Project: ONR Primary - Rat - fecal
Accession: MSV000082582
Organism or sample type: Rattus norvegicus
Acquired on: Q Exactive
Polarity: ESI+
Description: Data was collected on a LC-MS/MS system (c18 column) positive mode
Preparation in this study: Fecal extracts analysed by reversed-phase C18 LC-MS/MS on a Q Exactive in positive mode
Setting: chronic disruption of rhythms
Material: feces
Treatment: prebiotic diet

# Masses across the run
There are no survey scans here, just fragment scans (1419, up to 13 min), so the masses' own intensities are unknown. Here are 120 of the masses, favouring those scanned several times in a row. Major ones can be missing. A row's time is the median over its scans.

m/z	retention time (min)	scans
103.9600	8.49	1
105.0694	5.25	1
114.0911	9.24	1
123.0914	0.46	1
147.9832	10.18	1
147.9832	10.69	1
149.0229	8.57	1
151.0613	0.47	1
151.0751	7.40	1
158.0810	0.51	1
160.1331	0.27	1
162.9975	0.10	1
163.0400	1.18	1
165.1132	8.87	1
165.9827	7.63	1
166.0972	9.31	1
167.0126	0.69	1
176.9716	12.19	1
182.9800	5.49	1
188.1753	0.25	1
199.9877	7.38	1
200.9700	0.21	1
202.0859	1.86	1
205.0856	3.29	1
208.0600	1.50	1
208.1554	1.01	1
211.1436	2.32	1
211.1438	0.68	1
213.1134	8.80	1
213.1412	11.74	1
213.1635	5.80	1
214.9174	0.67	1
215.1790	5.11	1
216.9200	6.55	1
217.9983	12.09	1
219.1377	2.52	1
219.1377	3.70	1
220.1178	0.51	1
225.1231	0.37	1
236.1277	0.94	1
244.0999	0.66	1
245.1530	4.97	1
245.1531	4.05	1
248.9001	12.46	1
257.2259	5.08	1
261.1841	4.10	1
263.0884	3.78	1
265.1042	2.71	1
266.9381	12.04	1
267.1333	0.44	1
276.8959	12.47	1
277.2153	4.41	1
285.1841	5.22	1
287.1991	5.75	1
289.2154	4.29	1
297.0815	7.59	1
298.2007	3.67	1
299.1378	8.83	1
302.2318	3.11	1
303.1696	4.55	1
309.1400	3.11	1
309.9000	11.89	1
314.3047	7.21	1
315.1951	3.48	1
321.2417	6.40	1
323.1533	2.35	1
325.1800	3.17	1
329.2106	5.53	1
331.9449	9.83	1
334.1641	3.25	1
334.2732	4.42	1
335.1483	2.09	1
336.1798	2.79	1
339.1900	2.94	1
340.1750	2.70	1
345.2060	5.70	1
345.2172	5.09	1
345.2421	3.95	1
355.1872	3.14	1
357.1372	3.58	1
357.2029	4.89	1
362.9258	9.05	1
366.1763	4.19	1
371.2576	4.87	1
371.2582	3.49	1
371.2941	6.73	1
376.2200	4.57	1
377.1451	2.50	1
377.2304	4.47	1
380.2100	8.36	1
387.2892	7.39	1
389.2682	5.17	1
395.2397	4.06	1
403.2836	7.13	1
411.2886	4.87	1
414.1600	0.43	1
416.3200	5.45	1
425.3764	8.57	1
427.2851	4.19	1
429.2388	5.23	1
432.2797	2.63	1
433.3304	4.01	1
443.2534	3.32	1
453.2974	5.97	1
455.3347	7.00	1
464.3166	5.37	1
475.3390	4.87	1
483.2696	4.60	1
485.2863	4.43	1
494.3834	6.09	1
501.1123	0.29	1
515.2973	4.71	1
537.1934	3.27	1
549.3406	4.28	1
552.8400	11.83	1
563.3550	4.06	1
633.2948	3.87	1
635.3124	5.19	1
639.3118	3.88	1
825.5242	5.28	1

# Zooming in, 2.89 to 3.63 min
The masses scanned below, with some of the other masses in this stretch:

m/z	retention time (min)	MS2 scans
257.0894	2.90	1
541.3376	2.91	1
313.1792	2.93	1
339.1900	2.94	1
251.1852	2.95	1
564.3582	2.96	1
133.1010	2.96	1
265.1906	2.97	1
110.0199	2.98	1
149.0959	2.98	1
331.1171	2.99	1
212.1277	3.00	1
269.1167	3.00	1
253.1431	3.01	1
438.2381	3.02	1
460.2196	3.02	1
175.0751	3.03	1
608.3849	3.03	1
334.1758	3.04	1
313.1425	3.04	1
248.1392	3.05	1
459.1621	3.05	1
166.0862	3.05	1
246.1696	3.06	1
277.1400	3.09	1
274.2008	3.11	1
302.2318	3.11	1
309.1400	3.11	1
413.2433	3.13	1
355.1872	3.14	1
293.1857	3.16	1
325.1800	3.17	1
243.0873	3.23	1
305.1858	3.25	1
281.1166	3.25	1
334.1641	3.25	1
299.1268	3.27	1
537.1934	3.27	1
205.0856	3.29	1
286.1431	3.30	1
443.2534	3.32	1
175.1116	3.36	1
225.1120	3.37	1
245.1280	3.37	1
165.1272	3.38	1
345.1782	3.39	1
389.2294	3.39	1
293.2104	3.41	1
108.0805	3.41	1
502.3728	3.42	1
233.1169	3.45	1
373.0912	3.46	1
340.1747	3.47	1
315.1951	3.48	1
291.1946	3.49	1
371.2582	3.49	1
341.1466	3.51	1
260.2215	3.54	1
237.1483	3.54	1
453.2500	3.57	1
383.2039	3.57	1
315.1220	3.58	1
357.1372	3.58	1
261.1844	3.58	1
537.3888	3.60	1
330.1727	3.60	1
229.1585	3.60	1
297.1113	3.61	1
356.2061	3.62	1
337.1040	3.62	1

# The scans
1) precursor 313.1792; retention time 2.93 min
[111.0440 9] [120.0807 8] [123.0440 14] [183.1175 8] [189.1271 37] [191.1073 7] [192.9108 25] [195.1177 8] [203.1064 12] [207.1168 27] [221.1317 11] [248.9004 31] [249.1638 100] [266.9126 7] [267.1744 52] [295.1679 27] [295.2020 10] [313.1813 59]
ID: Ion formula C20H25O3+; adduct and structure open.
Peaks:
  313.1813: precursor
  267.1744: C19H23O+ (CH2O2 lost)
  249.1638: C19H21+ (CH2O2 + H2O lost)
  221.1317: C17H17+ (C3H8O3 lost)
  207.1168: C16H15+ (C4H10O3 lost)
  203.1064: C13H15O2+ (C7H10O lost)
  195.1177: C15H15+ (C5H10O3 lost)
  191.1073: C12H15O2+ (C8H10O lost)
  189.1271: C13H17O+ (C7H8O2 lost)
  183.1175: C14H15+ (C6H10O3 lost)
  123.0440: C7H7O2+ (C13H18O lost)
  111.0440: C6H7O2+

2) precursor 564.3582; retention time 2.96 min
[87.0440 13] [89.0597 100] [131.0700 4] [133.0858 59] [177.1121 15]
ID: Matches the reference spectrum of dodecaethylene glycol. Formula C24H50O13, ion [M+NH4]+, structure OCCOCCOCCOCCOCCOCCOCCOCCOCCOCCOCCOCCO. Regioisomers cannot be ruled out by MS2. Class: Organooxygen compounds.
Peaks:
  177.1121: C8H17O4+
  133.0858: C6H13O3+
  131.0700: C6H11O3+
  89.0597: C4H9O2+
  87.0440: C4H7O2+

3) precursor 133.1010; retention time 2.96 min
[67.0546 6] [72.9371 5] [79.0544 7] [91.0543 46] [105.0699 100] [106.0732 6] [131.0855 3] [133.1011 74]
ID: Ion formula C10H13+; adduct and structure open.
Peaks:
  133.1011: precursor
  105.0699: C8H9+ (C2H4 lost)
  91.0543: C7H7+ (C3H6 lost)
  79.0544: C6H7+ (C4H6 lost)
  67.0546: C5H7+ (C5H6 lost)

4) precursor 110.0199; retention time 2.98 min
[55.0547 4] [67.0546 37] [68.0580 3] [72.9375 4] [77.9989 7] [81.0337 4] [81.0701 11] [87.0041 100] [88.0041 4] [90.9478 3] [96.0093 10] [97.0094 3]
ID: Reads as inorganic or metal-containing ion. This scan alone may not settle the call.

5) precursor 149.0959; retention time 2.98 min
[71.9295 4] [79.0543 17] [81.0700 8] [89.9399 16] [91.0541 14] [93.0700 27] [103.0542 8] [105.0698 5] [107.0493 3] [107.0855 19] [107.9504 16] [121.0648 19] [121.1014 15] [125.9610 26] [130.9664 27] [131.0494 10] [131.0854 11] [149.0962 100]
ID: Ion formula C10H13O+; adduct and structure open.
Peaks:
  149.0962: precursor
  131.0854: C10H11+ (H2O lost)
  121.1014: C9H13+ (CO lost)
  121.0648: C8H9O+ (C2H4 lost)
  107.0855: C8H11+ (C2H2O lost)
  107.0493: C7H7O+ (C3H6 lost)
  105.0698: C8H9+ (C2H4O lost)
  103.0542: C8H7+ (C2H6O lost)
  93.0700: C7H9+ (C3H4O lost)
  91.0541: C7H7+ (C3H6O lost)
  81.0700: C6H9+ (C4H4O lost)
  79.0543: C6H7+ (C4H6O lost)

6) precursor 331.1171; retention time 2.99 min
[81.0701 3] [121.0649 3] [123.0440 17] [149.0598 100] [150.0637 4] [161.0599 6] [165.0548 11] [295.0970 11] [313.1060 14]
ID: C18H19O6+; most likely C18H18O6 as [M+H]+. No structure assigned. Class: Furanoid lignans.
Ranked candidates for C18H18O6 [M+H]+:
  0.13 3,4-bis[(3,4-dihydroxyphenyl)methyl]oxolan-2-one, O=C1OCC(Cc2ccc(O)c(O)c2)C1Cc1ccc(O)c(O)c1
  0.06 O=C1OCC(Cc2cc(O)cc(O)c2)C1Cc1cc(O)cc(O)c1 (in silico)
  0.81 none of these
Peaks:
  313.1060: C18H17O5+ (H2O lost)
  295.0970: C18H15O4+ (2 H2O lost)
  165.0548: C9H9O3+ (C9H10O3 lost)
  161.0599: C10H9O2+ (C8H10O4 lost)
  149.0598: C9H9O2+ (C9H10O4 lost)
  123.0440: C7H7O2+

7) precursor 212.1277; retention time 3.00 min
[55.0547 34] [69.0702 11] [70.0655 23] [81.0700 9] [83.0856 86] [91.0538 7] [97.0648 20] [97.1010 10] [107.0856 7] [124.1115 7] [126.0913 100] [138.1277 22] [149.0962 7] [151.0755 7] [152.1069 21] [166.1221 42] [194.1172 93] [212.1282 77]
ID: Ion formula C11H18NO3+; adduct and structure open.
Peaks:
  212.1282: precursor
  194.1172: C11H16NO2+ (H2O lost)
  166.1221: C10H16NO+ (CH2O2 lost)
  152.1069: C9H14NO+ (C2H4O2 lost)
  151.0755: C9H11O2+ (C2H7NO lost)
  149.0962: C10H13O+ (CH5NO2 lost)
  138.1277: C9H16N+ (C2H2O3 lost)
  126.0913: C7H12NO+ (C4H6O2 lost)
  124.1115: C8H14N+ (C3H4O3 lost)
  107.0856: C8H11+ (C3H7NO3 lost)
  97.1010: C7H13+ (C4H5NO3 lost)
  97.0648: C6H9O+ (C5H9NO2 lost)
  91.0538: C7H7+ (C4H11NO3 lost)
  83.0856: C6H11+ (C5H7NO3 lost)
  81.0700: C6H9+ (C5H9NO3 lost)
  70.0655: C4H8N+ (C7H10O3 lost)
  69.0702: C5H9+ (C6H9NO3 lost)
  55.0547: C4H7+ (C7H11NO3 lost)

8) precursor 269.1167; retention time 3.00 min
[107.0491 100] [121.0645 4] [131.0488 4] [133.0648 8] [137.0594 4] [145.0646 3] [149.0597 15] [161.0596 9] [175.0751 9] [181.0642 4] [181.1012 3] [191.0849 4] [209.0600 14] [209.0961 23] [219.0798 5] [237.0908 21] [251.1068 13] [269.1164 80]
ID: Ion formula C17H17O3+; adduct and structure open.
Peaks:
  269.1164: precursor
  251.1068: C17H15O2+ (H2O lost)
  237.0908: C16H13O2+ (CH4O lost)
  219.0798: C16H11O+
  209.0961: C15H13O+ (C2H4O2 lost)
  209.0600: C14H9O2+ (C3H8O lost)
  191.0849: C15H11+ (C2H6O3 lost)
  181.0642: C13H9O+ (C4H8O2 lost)
  175.0751: C11H11O2+ (C6H6O lost)
  161.0596: C10H9O2+ (C7H8O lost)
  149.0597: C9H9O2+ (C8H8O lost)
  137.0594: C8H9O2+ (C9H8O lost)
  133.0648: C9H9O+ (C8H8O2 lost)
  121.0645: C8H9O+ (C9H8O2 lost)
  107.0491: C7H7O+ (C10H10O2 lost)

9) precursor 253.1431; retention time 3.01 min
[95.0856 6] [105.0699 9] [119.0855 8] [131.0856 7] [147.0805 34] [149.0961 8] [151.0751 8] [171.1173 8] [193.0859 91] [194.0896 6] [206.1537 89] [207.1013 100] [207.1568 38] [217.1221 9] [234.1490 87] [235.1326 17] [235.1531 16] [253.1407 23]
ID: Ion formula C14H21O4+; adduct and structure open.
Ranked candidates for C14H20O4 [M+H]+:
  0.10 Marinopyrone C, COc1c(C)c(C=CC(C)CCO)oc(=O)c1C
  0.04 COc1cc(=O)oc(C=CC(C)CC(C)O)c1C (in silico)
  0.03 COc1oc(C(C)=CC(C)C(C)O)cc(=O)c1C (in silico)
  0.83 none of these
Peaks:
  253.1407: precursor
  235.1326: C14H19O3+ (H2O lost)
  217.1221: C14H17O2+ (2 H2O lost)
  207.1013: C12H15O3+ (C2H6O lost)
  193.0859: C11H13O3+ (C3H8O lost)
  171.1173: C13H15+
  151.0751: C9H11O2+ (C5H10O2 lost)
  149.0961: C10H13O+ (C4H8O3 lost)
  147.0805: C10H11O+ (C4H10O3 lost)
  131.0856: C10H11+ (C4H10O4 lost)
  119.0855: C9H11+ (C5H10O4 lost)
  105.0699: C8H9+ (C6H12O4 lost)
  95.0856: C7H11+ (C7H10O4 lost)

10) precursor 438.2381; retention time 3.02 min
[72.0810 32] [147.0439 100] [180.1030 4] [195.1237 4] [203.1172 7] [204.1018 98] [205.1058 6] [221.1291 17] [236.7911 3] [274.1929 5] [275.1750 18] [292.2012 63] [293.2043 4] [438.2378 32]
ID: Level 3: C25H31N3O4 | [M+H]+ | Dicoumaroyl Spermidine or isomer | O=C(C=Cc1ccc(O)cc1)NCCCCNCCCNC(=O)C=Cc1ccc(O)cc1. Class: Benzenoids > Benzene and substituted derivatives.
Peaks:
  438.2378: precursor
  292.2012: C16H26N3O2+ (C9H6O2 lost)
  275.1750: C16H23N2O2+ (C9H9NO2 lost)
  221.1291: C12H17N2O2+
  204.1018: C12H14NO2+
  203.1172: C12H15N2O+
  147.0439: C9H7O2+
  72.0810: C4H10N+

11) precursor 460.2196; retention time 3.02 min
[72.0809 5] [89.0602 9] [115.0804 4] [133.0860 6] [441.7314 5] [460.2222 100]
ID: Appears at about the same time as scan 10, and together they fit one molecule, C25H31N3O4, as [M+H]+ there and [M+Na]+ here. The ion is then C25H31N3NaO4+.
Peaks:
  460.2222: precursor
  72.0809: C4H10N+

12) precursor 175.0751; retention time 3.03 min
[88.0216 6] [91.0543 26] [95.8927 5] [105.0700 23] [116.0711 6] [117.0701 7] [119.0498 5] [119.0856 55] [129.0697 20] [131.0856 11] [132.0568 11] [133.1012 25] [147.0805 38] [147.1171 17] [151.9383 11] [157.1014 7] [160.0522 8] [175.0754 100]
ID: Ion formula C11H11O2+; adduct and structure open.
Peaks:
  175.0754: precursor
  160.0522: C10H8O2+•
  147.0805: C10H11O+ (CO lost)
  132.0568: C9H8O+•
  131.0856: C10H11+ (CO2 lost)
  129.0697: C10H9+ (CH2O2 lost)
  119.0856: C9H11+ (C2O2 lost)
  119.0498: C8H7O+ (C3H4O lost)
  117.0701: C9H9+ (C2H2O2 lost)
  105.0700: C8H9+ (C3H2O2 lost)
  91.0543: C7H7+ (C4H4O2 lost)

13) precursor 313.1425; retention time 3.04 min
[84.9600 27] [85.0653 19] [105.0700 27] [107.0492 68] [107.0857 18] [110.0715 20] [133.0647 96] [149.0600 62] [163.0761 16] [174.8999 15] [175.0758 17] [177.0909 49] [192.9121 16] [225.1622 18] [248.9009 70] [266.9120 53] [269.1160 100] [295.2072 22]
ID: Fragments with one fitting formula: 110.0715 C5H8N3+, 107.0857 C8H11+, 107.0492 C7H7O+, 105.0700 C8H9+, 85.0653 C5H9O+. No confident formula. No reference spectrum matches.

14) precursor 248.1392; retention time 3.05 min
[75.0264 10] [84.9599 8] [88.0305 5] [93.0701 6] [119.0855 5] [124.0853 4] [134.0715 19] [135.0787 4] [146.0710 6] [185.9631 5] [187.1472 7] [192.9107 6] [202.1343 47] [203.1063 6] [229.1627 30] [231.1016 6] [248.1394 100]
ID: C13H18N3O2+; most likely C13H17N3O2 as [M+H]+. No structure assigned.
Ranked candidates for C13H17N3O2 [M+H]+:
  0.20 2-(1H-benzimidazol-2-ylamino)-3-methylpentanoic acid, CCC(C)C(Nc1nc2ccccc2[nH]1)C(=O)O
  0.07 2-(1H-benzimidazol-2-ylamino)-4-methylpentanoic acid, CC(C)CC(Nc1nc2ccccc2[nH]1)C(=O)O
  0.73 none of these
Peaks:
  248.1394: precursor
  202.1343: C12H16N3+ (CH2O2 lost)
  146.0710: C8H8N3+ (C5H10O2 lost)
  134.0715: C7H8N3+ (C6H10O2 lost)
  119.0855: C9H11+ (C4H7N3O2 lost)
  93.0701: C7H9+ (C6H9N3O2 lost)
  88.0305: C7H4+•

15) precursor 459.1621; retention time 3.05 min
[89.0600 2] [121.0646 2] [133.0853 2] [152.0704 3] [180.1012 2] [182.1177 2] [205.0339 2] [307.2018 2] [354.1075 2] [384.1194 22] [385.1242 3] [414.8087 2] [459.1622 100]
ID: Tentative composition C22H28NaO9+.

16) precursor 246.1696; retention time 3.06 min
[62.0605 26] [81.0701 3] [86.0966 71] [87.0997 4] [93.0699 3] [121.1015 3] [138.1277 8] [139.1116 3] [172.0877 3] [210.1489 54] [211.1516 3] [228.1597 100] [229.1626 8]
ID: Ion formula C12H24NO4+; adduct and structure open.
Peaks:
  228.1597: C12H22NO3+ (H2O lost)
  210.1489: C12H20NO2+ (2 H2O lost)
  138.1277: C9H16N+ (C3H8O4 lost)
  86.0966: C5H12N+ (C7H12O4 lost)
  62.0605: C2H8NO+ (C10H16O3 lost)

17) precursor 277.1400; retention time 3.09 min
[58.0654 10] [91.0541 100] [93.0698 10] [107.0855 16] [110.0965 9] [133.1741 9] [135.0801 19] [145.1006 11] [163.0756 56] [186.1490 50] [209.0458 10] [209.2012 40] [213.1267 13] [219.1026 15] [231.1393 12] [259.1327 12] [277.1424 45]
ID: Formula candidates: C11H21N2O6+, score 0.50. Top candidate: [M+H]+ of C11H20N2O6. Assuming C11H21N2O6+: fragment formulas: 186.1490 C10H20NO2+, 163.0756 C10H11O2+, 135.0801 C9H11O+, 110.0965 C7H12N+, 107.0855 C8H11+, 93.0698 C7H9+, 91.0541 C7H7+, 58.0654 C3H8N+. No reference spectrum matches.

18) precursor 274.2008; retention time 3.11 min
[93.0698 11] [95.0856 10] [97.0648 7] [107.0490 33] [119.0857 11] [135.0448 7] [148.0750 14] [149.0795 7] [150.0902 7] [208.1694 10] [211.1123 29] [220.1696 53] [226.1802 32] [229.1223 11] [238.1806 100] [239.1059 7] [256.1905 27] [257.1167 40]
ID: Tentative composition C14H28NO4+.
Peaks:
  256.1905: C14H26NO3+ (H2O lost)
  238.1806: C14H24NO2+ (2 H2O lost)
  226.1802: C13H24NO2+ (CH4O2 lost)
  220.1696: C14H22NO+ (3 H2O lost)
  208.1694: C13H22NO+
  148.0750: C9H10NO+
  135.0448: C8H7O2+
  119.0857: C9H11+
  107.0490: C7H7O+
  97.0648: C6H9O+ (C8H19NO3 lost)
  95.0856: C7H11+ (C7H17NO4 lost)
  93.0698: C7H9+

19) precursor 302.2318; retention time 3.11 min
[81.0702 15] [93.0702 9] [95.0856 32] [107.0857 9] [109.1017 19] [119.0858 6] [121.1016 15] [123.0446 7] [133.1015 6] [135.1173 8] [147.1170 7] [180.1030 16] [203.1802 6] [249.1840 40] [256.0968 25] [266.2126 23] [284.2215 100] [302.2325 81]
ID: Tentative composition C16H32NO4+.
Peaks:
  302.2325: precursor
  284.2215: C16H30NO3+ (H2O lost)
  249.1840: C16H25O2+ (2 H2O + NH3 lost)
  203.1802: C15H23+
  147.1170: C11H15+
  135.1173: C10H15+
  133.1015: C10H13+
  123.0446: C7H7O2+
  121.1016: C9H13+
  119.0858: C9H11+
  109.1017: C8H13+ (C8H19NO4 lost)
  107.0857: C8H11+
  95.0856: C7H11+
  93.0702: C7H9+
  81.0702: C6H9+

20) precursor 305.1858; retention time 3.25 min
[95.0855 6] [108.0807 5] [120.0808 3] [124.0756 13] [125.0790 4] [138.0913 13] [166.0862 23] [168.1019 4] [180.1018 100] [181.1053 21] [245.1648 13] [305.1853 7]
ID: Ion formula C17H25N2O3+; adduct and structure open.
Peaks:
  305.1853: precursor
  245.1648: C15H21N2O+ (C2H4O2 lost)
  180.1018: C10H14NO2+ (C7H11NO lost)
  166.0862: C9H12NO2+ (C8H13NO lost)
  138.0913: C8H12NO+ (C9H13NO2 lost)
  124.0756: C7H10NO+ (C10H15NO2 lost)
  108.0807: C7H10N+ (C10H15NO3 lost)
  95.0855: C7H11+

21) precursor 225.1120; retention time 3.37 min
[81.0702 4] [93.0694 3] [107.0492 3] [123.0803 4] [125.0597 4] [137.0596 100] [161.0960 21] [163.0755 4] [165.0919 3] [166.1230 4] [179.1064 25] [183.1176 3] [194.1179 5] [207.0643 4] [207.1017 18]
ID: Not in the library, but it fragments like Terrein (CCCC1CC(=O)C(=O)C1=O) offset by +70.0419 = +C4H6O. So [M+H]+ of C12H16O4. The link is tentative.
Peaks:
  207.1017: C12H15O3+ (H2O lost)
  179.1064: C11H15O2+ (CH2O2 lost)
  165.0919: C10H13O2+ (C2H4O2 lost)
  161.0960: C11H13O+ (CH2O2 + H2O lost)
  137.0596: C8H9O2+ (C4H8O2 lost)
  93.0694: C7H9+ (C5H8O4 lost)
  81.0702: C6H9+ (C6H8O4 lost)

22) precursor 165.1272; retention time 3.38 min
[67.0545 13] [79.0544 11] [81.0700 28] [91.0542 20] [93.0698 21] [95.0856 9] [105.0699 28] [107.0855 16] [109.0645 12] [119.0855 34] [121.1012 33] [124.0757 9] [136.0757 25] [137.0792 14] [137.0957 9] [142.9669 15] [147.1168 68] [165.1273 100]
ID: Ion formula C11H17O+; adduct and structure open. Class: Organooxygen compounds. May be an in-source fragment.
Peaks:
  165.1273: precursor
  147.1168: C11H15+ (H2O lost)
  137.0957: C9H13O+ (C2H4 lost)
  121.1012: C9H13+ (C2H4O lost)
  119.0855: C9H11+ (C2H6O lost)
  109.0645: C7H9O+ (C4H8 lost)
  107.0855: C8H11+ (C3H6O lost)
  105.0699: C8H9+ (C3H8O lost)
  95.0856: C7H11+ (C4H6O lost)
  93.0698: C7H9+ (C4H8O lost)
  91.0542: C7H7+ (C4H10O lost)
  81.0700: C6H9+ (C5H8O lost)
  79.0544: C6H7+ (C5H10O lost)
  67.0545: C5H7+ (C6H10O lost)

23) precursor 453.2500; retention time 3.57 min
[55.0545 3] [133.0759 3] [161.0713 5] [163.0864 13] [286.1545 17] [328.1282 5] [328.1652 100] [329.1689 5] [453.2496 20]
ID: Ion formula C25H33N4O4+; adduct and structure open.
Peaks:
  453.2496: precursor
  328.1652: C18H22N3O3+ (C7H11NO lost)
  328.1282: C17H18N3O4+ (C8H15N lost)
  286.1545: C16H20N3O2+ (C9H13NO2 lost)
  163.0864: C9H11N2O+
  161.0713: C9H9N2O+

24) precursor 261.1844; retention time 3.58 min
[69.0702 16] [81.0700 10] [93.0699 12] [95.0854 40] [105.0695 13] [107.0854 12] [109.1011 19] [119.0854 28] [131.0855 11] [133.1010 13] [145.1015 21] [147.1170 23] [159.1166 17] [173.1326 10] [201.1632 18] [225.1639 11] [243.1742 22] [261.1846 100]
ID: Ion formula C17H25O2+; adduct and structure open.
Peaks:
  261.1846: precursor
  243.1742: C17H23O+ (H2O lost)
  225.1639: C17H21+ (2 H2O lost)
  201.1632: C15H21+ (C2H4O2 lost)
  173.1326: C13H17+ (C4H8O2 lost)
  159.1166: C12H15+ (C5H10O2 lost)
  147.1170: C11H15+ (C6H10O2 lost)
  145.1015: C11H13+ (C6H12O2 lost)
  133.1010: C10H13+ (C7H12O2 lost)
  131.0855: C10H11+ (C7H14O2 lost)
  119.0854: C9H11+ (C8H14O2 lost)
  109.1011: C8H13+ (C9H12O2 lost)
  107.0854: C8H11+ (C9H14O2 lost)
  105.0695: C8H9+ (C9H16O2 lost)
  95.0854: C7H11+ (C10H14O2 lost)
  93.0699: C7H9+ (C10H16O2 lost)
  81.0700: C6H9+ (C11H16O2 lost)
  69.0702: C5H9+ (C12H16O2 lost)

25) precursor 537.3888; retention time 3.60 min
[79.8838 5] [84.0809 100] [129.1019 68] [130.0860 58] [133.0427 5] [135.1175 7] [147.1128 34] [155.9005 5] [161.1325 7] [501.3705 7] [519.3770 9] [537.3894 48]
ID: C30H53N2O6+; most likely C30H52N2O6 as [M+H]+. No structure assigned.
Ranked candidates for C30H52N2O6 [M+H]+:
  0.07 Lys-bMCA, CC(CCC(=O)NC(CCCCN)C(=O)O)C1CCC2C3C(O)C(O)C4CC(O)CCC4(C)C3CCC12C (in silico)
  0.05 Lys-CA, CC(CCC(=O)NC(CCCCN)C(=O)O)C1CCC2C3C(O)CC4CC(O)CCC4(C)C3CC(O)C12C
  0.88 none of these
Peaks:
  537.3894: precursor
  501.3705: C30H49N2O4+ (2 H2O lost)
  161.1325: C12H17+
  147.1128: C6H15N2O2+
  135.1175: C10H15+
  130.0860: C6H12NO2+
  129.1019: C6H13N2O+
  84.0809: C5H10N+

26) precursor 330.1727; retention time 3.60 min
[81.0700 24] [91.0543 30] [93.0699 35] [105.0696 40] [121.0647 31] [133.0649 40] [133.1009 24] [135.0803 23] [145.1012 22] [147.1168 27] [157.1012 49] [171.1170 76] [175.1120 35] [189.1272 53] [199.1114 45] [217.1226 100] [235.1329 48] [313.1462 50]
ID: C16H28NO4S+; most likely C16H24O4S as [M+NH4]+. No structure assigned.
Peaks:
  313.1462: C16H25O4S+ (NH3 lost)
  235.1329: C14H19O3+
  217.1226: C14H17O2+
  199.1114: C14H15O+
  189.1272: C13H17O+
  175.1120: C12H15O+
  171.1170: C13H15+
  157.1012: C12H13+
  147.1168: C11H15+ (C5H13NO4S lost)
  145.1012: C11H13+
  135.0803: C9H11O+ (C7H17NO3S lost)
  133.1009: C10H13+ (C6H15NO4S lost)
  133.0649: C9H9O+
  121.0647: C8H9O+
  105.0696: C8H9+
  93.0699: C7H9+
  91.0543: C7H7+
  81.0700: C6H9+

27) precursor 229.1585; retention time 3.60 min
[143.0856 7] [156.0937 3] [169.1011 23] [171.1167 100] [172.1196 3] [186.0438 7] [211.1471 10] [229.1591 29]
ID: Ion formula C16H21O+; adduct and structure open.
Peaks:
  229.1591: precursor
  171.1167: C13H15+ (C3H6O lost)
  169.1011: C13H13+ (C3H8O lost)
  143.0856: C11H11+ (C5H10O lost)

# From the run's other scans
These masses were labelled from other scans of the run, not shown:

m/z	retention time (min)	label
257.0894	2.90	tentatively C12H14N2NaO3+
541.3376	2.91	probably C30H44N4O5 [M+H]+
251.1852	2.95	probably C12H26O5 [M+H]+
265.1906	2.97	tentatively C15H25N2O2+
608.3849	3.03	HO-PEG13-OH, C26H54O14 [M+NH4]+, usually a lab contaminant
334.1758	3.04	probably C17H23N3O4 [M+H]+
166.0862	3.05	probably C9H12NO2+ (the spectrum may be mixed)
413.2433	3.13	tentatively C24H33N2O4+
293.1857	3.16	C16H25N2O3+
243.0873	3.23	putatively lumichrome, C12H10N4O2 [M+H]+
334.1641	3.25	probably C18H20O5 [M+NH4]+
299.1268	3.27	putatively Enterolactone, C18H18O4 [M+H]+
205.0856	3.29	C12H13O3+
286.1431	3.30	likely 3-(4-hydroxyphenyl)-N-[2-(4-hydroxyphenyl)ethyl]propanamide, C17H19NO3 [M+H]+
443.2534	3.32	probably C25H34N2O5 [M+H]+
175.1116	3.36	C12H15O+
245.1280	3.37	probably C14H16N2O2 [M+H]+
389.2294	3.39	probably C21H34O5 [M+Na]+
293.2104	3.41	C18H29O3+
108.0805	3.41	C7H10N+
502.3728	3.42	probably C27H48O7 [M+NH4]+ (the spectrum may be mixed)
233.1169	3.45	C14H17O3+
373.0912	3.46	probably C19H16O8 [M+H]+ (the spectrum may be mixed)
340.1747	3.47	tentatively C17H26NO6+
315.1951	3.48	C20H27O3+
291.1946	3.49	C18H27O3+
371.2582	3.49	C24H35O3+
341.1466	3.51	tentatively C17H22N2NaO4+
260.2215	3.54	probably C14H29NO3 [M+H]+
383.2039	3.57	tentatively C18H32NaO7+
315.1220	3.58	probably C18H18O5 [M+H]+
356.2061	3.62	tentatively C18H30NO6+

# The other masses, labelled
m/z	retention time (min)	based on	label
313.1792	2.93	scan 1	C20H25O3+
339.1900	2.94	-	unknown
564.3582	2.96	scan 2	putatively dodecaethylene glycol, C24H50O13 [M+NH4]+, usually a lab contaminant
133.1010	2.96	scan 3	C10H13+
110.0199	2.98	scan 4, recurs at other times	probably an inorganic or metal-containing ion (perhaps background, or a peak's tail)
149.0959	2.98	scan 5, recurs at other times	C10H13O+ (perhaps background, or a peak's tail)
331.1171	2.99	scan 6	probably C18H18O6 [M+H]+
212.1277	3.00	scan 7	C11H18NO3+
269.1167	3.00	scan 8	C17H17O3+
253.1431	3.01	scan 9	C14H21O4+
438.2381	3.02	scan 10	tentatively Dicoumaroyl Spermidine or an isomer, C25H31N3O4 [M+H]+
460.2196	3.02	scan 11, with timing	probably [M+Na]+ of the molecule that gives 438.2381 (tentatively Dicoumaroyl Spermidine or an isomer)
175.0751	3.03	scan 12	C11H11O2+
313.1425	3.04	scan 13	unknown
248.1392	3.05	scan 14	probably C13H17N3O2 [M+H]+
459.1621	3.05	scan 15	tentatively C22H28NaO9+
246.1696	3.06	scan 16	C12H24NO4+
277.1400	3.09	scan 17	unknown
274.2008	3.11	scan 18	tentatively C14H28NO4+
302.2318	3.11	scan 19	tentatively C16H32NO4+
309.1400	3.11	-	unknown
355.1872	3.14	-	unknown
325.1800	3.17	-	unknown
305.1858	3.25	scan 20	C17H25N2O3+
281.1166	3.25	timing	probably [M+H-H2O]+ of the molecule that gives 299.1268 (putatively Enterolactone)
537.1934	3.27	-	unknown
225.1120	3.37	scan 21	probably C12H16O4 [M+H]+
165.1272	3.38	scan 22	C11H17O+
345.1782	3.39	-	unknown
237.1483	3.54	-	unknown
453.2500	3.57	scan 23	C25H33N4O4+
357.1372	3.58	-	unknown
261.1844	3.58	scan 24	C17H25O2+
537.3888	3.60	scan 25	probably C30H52N2O6 [M+H]+
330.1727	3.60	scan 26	probably C16H24O4S [M+NH4]+
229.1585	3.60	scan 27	C16H21O+
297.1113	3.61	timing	probably [M+H-H2O]+ of the molecule that gives 315.1220 (C18H18O5)
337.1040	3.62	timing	probably [M+Na]+ of the molecule that gives 315.1220 (C18H18O5)

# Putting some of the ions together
- At 3.02 min, 2 masses probably come from one molecule, tentatively Dicoumaroyl Spermidine or an isomer (C25H31N3O4): 438.2381 [M+H]+ and 460.2196 [M+Na]+.
- At 3.27 min, 2 masses probably come from one molecule, putatively Enterolactone (C18H18O4): 299.1268 [M+H]+ and 281.1166 [M+H-H2O]+.
- At 3.58 min, 3 masses probably come from one molecule, C18H18O5: 315.1220 [M+H]+, 337.1040 [M+Na]+ and 297.1113 [M+H-H2O]+.